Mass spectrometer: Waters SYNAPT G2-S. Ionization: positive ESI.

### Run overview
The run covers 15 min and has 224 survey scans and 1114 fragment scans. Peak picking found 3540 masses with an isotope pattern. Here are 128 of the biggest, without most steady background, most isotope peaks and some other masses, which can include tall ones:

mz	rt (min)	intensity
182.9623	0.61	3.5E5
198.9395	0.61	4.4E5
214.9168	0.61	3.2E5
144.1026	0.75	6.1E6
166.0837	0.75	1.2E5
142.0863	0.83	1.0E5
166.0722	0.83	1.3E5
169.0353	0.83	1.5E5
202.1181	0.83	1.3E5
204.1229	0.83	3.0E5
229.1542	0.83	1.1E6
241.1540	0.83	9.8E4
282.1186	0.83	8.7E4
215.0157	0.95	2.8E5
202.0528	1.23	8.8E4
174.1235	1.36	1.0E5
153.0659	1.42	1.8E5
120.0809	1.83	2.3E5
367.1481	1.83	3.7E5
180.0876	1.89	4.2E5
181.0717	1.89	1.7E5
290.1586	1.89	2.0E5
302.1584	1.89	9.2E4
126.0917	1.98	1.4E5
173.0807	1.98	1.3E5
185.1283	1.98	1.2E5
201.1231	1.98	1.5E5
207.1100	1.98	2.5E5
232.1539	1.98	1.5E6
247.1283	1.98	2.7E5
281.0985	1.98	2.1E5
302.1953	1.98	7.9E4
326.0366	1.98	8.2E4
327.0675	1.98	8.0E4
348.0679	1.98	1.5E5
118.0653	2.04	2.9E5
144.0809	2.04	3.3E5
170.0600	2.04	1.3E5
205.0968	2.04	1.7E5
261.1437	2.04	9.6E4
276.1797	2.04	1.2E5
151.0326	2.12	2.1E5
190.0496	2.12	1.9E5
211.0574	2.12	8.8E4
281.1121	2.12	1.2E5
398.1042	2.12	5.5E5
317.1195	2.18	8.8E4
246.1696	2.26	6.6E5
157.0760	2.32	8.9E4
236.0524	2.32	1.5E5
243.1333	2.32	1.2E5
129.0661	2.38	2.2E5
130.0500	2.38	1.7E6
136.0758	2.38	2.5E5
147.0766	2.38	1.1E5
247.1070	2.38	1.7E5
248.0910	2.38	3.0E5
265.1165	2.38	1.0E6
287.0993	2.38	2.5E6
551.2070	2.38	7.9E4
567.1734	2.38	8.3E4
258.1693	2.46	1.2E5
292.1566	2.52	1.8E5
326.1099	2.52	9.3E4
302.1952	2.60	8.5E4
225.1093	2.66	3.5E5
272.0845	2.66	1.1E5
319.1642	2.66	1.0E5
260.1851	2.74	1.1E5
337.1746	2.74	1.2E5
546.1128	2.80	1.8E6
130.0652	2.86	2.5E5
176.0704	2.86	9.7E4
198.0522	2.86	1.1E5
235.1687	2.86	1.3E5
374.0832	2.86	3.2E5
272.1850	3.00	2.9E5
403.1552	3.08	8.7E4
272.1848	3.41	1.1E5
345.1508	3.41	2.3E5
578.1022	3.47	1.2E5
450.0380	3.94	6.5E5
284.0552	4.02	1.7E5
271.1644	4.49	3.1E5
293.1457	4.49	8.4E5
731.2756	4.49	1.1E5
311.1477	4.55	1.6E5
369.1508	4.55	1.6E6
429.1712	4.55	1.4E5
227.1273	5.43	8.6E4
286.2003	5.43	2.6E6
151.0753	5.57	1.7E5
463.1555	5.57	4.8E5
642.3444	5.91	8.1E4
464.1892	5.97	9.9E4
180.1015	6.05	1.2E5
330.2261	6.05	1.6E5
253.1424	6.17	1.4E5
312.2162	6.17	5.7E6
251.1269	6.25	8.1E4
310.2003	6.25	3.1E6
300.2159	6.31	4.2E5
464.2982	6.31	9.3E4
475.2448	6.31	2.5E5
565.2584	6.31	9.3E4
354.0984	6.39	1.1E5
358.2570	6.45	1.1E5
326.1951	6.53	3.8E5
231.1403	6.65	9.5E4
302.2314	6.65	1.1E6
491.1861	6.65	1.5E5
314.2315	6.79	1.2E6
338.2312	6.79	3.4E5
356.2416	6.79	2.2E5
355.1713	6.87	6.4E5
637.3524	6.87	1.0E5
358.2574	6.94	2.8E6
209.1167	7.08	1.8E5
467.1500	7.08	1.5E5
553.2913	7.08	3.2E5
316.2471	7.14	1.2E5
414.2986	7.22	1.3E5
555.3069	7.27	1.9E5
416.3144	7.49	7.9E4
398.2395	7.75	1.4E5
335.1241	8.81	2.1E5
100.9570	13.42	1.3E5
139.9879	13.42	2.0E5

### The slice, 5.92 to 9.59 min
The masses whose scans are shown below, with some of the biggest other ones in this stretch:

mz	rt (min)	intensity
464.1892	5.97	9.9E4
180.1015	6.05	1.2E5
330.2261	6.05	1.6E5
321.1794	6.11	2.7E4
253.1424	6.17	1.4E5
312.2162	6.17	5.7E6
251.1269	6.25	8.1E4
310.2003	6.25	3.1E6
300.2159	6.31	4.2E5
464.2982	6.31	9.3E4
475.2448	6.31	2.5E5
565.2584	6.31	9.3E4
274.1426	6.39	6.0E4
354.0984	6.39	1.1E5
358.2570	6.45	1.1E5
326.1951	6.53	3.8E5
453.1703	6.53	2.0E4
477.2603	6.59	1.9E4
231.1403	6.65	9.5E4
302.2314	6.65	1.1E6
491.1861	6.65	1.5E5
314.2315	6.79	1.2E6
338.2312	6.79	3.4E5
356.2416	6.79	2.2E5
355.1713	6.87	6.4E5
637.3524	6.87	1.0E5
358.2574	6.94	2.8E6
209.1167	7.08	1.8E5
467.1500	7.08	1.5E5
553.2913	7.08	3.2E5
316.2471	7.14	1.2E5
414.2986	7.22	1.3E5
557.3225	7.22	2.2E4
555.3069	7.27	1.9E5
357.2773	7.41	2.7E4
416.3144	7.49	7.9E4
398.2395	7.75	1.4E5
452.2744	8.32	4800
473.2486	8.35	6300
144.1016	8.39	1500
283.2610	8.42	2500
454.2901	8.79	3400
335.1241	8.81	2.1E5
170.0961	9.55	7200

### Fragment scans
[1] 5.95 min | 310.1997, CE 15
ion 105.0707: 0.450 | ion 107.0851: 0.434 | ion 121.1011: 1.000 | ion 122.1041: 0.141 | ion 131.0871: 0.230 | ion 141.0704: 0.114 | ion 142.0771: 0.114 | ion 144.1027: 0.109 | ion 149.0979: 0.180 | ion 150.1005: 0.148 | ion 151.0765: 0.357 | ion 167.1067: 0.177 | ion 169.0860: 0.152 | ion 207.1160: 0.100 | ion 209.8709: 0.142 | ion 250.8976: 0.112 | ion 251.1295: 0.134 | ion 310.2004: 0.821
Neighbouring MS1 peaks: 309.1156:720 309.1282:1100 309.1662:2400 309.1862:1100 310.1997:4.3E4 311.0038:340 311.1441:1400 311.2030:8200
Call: Tentative composition C17H28NO4+.
Annotated peaks:
- 310.2004: C17H28NO4+ precursor
- 251.1295: C14H19O4+
- 207.1160: C16H15+
- 169.0860: C9H13O3+
- 167.1067: C10H15O2+
- 151.0765: C9H11O2+
- 144.1027: C7H14NO2+
- 141.0704: C11H9+
- 121.1011: C9H13+
- 107.0851: C8H11+
- 105.0707: C8H9+

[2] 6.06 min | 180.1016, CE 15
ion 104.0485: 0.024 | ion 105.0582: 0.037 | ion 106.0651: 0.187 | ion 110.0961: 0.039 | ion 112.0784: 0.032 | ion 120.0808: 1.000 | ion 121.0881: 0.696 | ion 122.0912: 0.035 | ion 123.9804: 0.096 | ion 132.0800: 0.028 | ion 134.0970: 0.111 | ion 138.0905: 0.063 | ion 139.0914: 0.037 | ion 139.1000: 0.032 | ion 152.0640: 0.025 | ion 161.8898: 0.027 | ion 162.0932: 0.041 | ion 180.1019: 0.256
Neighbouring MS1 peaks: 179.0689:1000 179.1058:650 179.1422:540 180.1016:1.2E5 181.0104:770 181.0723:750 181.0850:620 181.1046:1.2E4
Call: Ion formula C10H14NO2+; adduct and structure open.
Annotated peaks:
- 180.1019: C10H14NO2+ precursor
- 138.0905: C8H12NO+
- 134.0970: C9H12N+
- 120.0808: C8H10N+
- 106.0651: C7H8N+

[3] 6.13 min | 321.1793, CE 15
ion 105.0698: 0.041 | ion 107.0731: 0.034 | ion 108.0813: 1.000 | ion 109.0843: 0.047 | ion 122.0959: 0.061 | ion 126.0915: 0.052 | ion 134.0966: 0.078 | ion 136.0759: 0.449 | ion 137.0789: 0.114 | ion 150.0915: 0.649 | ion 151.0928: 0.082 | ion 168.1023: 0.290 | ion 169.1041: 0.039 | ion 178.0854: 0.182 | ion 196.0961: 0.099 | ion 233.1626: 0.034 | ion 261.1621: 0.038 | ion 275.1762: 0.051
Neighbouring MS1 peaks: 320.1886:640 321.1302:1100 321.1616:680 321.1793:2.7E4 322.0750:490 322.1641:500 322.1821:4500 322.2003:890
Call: Likely formula C17H24N2O4 ([M+H]+, ion C17H25N2O4+).
Annotated peaks:
- 275.1762: C16H23N2O2+
- 196.0961: C10H14NO3+
- 178.0854: C10H12NO2+
- 168.1023: C9H14NO2+
- 150.0915: C9H12NO+
- 136.0759: C8H10NO+
- 134.0966: C9H12N+
- 126.0915: C7H12NO+
- 122.0959: C8H12N+
- 108.0813: C7H10N+
- 105.0698: C8H9+

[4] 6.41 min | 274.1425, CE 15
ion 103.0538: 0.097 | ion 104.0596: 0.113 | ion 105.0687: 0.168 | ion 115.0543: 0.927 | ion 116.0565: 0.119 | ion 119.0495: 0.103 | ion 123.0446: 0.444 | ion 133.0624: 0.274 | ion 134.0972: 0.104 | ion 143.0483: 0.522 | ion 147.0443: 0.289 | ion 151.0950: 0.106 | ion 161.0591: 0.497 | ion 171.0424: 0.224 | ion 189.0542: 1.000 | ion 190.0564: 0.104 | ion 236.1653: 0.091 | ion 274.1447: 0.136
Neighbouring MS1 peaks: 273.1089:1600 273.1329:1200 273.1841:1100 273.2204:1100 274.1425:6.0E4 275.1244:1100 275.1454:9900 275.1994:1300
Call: Ion formula C16H20NO3+; adduct and structure open.
Annotated peaks:
- 274.1447: C16H20NO3+ precursor
- 189.0542: C11H9O3+
- 161.0591: C10H9O2+
- 147.0443: C9H7O2+
- 143.0483: C10H7O+
- 134.0972: C9H12N+
- 123.0446: C7H7O2+
- 119.0495: C8H7O+
- 115.0543: C9H7+
- 105.0687: C8H9+
- 103.0538: C8H7+

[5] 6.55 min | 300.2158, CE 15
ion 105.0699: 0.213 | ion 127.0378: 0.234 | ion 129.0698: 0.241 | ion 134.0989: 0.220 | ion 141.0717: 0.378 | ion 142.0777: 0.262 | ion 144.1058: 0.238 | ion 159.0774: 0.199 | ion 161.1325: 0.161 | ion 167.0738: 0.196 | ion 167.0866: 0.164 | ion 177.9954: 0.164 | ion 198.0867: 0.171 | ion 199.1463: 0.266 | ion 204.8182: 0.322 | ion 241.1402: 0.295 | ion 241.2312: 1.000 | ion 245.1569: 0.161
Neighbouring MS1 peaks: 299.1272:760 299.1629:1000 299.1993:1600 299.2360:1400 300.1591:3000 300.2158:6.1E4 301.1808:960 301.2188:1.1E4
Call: Tentative composition C16H30NO4+. This scan alone may not settle the call. Some main peaks are unassigned, so the spectrum may be mixed.

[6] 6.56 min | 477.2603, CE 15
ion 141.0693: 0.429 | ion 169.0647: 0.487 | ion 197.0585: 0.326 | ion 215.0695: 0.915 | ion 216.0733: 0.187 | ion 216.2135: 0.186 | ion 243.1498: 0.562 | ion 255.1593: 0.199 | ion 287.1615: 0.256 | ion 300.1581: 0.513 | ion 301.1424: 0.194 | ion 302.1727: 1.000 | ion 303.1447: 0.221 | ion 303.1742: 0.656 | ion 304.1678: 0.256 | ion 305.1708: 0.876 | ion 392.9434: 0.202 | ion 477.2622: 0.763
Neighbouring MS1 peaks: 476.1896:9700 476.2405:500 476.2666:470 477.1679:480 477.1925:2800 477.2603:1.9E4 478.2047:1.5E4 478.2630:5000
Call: Candidate ion formulas, none certain: C25H37N2O7+, score 0.09. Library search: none.

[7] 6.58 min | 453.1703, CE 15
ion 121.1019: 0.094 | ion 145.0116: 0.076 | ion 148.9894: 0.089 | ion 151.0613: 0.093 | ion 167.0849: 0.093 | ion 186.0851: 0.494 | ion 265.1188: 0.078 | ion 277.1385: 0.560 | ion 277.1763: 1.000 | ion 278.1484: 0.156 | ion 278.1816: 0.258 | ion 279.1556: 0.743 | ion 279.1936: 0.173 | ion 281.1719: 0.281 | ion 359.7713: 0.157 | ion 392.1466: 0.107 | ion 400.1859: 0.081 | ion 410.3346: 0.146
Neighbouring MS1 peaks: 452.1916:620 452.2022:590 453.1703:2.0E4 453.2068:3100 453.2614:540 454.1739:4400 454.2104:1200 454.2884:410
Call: Neutral losses: C6H8O6 to 277.1385. Small ions: 121.1019 C9H13+. No formula scored well. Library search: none.

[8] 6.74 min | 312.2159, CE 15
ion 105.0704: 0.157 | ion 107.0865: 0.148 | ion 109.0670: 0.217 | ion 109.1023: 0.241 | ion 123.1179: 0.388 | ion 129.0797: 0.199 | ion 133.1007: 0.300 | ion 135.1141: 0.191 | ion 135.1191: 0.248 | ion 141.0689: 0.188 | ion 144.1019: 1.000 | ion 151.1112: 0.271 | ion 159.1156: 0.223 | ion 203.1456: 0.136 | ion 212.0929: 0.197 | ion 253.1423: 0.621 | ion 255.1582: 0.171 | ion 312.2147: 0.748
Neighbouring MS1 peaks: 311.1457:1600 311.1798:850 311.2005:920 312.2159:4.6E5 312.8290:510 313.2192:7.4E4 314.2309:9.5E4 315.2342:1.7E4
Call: Tentative composition C17H30NO4+.
Annotated peaks:
- 312.2147: C17H30NO4+ precursor
- 255.1582: C14H23O4+
- 253.1423: C14H21O4+
- 212.0929: C10H14NO4+
- 159.1156: C12H15+
- 151.1112: C10H15O+
- 144.1019: C7H14NO2+
- 141.0689: C11H9+
- 133.1007: C10H13+
- 123.1179: C9H15+
- 109.1023: C8H13+
- 107.0865: C8H11+
- 105.0704: C8H9+

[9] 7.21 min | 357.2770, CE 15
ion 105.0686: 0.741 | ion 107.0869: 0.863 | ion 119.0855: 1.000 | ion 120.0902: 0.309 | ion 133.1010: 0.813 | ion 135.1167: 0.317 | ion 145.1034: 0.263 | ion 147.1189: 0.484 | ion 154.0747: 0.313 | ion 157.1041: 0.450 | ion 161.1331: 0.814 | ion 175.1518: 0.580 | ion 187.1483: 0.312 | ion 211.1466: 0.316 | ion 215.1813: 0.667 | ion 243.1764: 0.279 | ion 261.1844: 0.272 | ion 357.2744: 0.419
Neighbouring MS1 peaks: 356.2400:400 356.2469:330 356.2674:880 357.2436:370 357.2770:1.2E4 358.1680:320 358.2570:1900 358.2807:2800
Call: Tentative composition C24H37O2+.
Annotated peaks:
- 261.1844: C17H25O2+
- 243.1764: C17H23O+
- 215.1813: C16H23+
- 211.1466: C16H19+
- 187.1483: C14H19+
- 161.1331: C12H17+
- 135.1167: C10H15+
- 133.1010: C10H13+
- 119.0855: C9H11+
- 107.0869: C8H11+
- 105.0686: C8H9+

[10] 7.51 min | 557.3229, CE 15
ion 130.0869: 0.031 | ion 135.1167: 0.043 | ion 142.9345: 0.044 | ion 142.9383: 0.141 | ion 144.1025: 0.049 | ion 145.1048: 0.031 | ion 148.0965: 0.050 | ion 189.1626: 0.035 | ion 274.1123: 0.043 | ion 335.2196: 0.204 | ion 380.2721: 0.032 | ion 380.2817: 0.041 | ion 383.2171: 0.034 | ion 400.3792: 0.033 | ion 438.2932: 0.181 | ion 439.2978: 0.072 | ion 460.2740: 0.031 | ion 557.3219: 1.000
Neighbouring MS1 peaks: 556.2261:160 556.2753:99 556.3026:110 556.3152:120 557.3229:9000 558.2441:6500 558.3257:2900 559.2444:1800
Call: Small ions: 148.0965 C6H14NO3+. No formula scored well. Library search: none.

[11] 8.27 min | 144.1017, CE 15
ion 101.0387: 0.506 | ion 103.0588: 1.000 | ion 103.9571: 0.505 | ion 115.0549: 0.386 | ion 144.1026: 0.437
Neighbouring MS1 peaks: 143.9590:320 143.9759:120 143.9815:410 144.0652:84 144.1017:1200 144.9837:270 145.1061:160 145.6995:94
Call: Tentative composition C7H14NO2+. Some main peaks are unassigned, so the spectrum may be mixed. The spectrum may be mixed.

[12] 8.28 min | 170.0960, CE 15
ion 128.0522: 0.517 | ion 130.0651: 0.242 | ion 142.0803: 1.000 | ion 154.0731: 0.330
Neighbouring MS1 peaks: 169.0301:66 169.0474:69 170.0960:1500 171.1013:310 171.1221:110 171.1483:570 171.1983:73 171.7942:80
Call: Tentative composition C12H12N+. This scan alone may not settle the call. Some main peaks are unassigned, so the spectrum may be mixed.

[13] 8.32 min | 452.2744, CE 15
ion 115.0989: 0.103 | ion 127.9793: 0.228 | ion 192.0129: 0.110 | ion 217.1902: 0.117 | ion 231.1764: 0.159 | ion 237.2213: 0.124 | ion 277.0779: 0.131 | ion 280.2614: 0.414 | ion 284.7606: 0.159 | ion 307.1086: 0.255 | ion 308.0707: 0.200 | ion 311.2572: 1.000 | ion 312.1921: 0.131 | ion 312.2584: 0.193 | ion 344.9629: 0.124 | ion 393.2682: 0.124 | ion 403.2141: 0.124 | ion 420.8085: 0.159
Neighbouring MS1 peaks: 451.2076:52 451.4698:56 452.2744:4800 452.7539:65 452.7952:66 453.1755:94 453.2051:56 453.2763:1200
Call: lysophosphatidylethanolamine; LPE 16:1; C21H42NO7P; [M+H]+.
Annotated peaks:
- 312.1921: C13H31NO5P+
- 311.2572: C19H35O3+
- 280.2614: C18H34NO+
- 237.2213: C16H29O+
- 231.1764: C16H23O+

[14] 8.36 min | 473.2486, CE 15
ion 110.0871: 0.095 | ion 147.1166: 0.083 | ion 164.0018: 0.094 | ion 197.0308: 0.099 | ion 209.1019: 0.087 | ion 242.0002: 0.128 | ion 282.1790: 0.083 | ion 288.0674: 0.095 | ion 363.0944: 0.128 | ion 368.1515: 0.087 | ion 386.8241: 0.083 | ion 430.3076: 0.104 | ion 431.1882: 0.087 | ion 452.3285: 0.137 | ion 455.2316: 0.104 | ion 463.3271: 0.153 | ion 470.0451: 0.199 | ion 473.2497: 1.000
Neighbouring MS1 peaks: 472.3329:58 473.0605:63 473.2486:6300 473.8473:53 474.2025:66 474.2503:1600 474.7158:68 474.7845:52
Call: No formula scored well. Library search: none.

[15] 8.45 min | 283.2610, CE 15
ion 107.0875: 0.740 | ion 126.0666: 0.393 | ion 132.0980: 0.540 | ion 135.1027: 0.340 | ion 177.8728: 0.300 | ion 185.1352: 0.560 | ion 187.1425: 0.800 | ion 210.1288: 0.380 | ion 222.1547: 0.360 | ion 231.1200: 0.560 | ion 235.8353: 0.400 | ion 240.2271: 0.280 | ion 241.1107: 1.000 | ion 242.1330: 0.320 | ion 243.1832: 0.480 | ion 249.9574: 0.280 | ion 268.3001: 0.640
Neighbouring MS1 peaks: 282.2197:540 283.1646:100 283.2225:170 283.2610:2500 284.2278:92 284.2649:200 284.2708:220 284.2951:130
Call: Ion formula C18H35O2+; adduct and structure open. May be an in-source fragment. Some main peaks are unassigned, so the spectrum may be mixed.

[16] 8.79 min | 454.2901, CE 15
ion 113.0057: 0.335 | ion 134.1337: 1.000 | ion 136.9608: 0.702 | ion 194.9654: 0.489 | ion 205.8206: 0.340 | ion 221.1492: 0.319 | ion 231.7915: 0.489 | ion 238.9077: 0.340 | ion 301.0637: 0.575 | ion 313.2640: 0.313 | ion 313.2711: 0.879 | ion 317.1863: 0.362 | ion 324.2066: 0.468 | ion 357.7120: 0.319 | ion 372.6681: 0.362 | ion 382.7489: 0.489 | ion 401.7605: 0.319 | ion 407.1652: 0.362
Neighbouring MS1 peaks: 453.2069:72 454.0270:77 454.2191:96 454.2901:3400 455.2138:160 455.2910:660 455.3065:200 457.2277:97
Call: Lipid: LPE 16:0 (C21H44NO7P, [M+H]+).

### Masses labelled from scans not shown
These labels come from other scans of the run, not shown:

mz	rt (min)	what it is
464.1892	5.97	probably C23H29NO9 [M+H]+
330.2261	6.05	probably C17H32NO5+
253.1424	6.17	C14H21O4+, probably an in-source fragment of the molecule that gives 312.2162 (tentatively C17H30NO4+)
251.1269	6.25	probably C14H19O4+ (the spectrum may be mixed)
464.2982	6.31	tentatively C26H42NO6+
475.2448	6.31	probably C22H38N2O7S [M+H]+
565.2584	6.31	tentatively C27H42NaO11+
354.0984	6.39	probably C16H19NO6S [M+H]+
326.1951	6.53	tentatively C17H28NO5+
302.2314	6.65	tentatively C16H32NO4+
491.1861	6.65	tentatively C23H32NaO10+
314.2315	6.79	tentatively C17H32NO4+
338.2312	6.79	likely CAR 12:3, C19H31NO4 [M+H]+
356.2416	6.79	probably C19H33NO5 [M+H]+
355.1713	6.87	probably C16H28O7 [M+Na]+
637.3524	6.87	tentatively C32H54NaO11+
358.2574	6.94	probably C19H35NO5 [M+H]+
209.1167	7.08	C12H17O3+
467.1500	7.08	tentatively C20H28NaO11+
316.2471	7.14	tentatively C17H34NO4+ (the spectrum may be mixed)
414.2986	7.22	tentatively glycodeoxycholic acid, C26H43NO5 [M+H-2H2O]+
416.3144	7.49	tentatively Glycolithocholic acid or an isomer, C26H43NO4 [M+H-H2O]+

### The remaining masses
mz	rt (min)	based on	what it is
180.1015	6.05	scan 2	C10H14NO2+
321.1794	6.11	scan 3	probably C17H24N2O4 [M+H]+
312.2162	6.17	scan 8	tentatively C17H30NO4+
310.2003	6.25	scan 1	tentatively C17H28NO4+
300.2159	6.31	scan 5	tentatively C16H30NO4+ (the spectrum may be mixed)
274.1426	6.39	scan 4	C16H20NO3+
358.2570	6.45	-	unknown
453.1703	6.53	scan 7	unknown
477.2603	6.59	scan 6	unknown
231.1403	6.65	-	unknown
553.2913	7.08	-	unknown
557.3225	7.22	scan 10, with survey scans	probably an isotope peak of 555.3069
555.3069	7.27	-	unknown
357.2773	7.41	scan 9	tentatively C24H37O2+
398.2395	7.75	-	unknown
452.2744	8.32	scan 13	LPE 16:1, C21H42NO7P [M+H]+
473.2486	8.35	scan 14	unknown
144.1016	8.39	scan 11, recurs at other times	tentatively C7H14NO2+ (the spectrum may be mixed) (perhaps background, or a peak's tail)
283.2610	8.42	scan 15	probably C18H35O2+ (the spectrum may be mixed)
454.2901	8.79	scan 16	LPE 16:0, C21H44NO7P [M+H]+
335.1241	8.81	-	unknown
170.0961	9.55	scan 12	tentatively C12H12N+ (the spectrum may be mixed)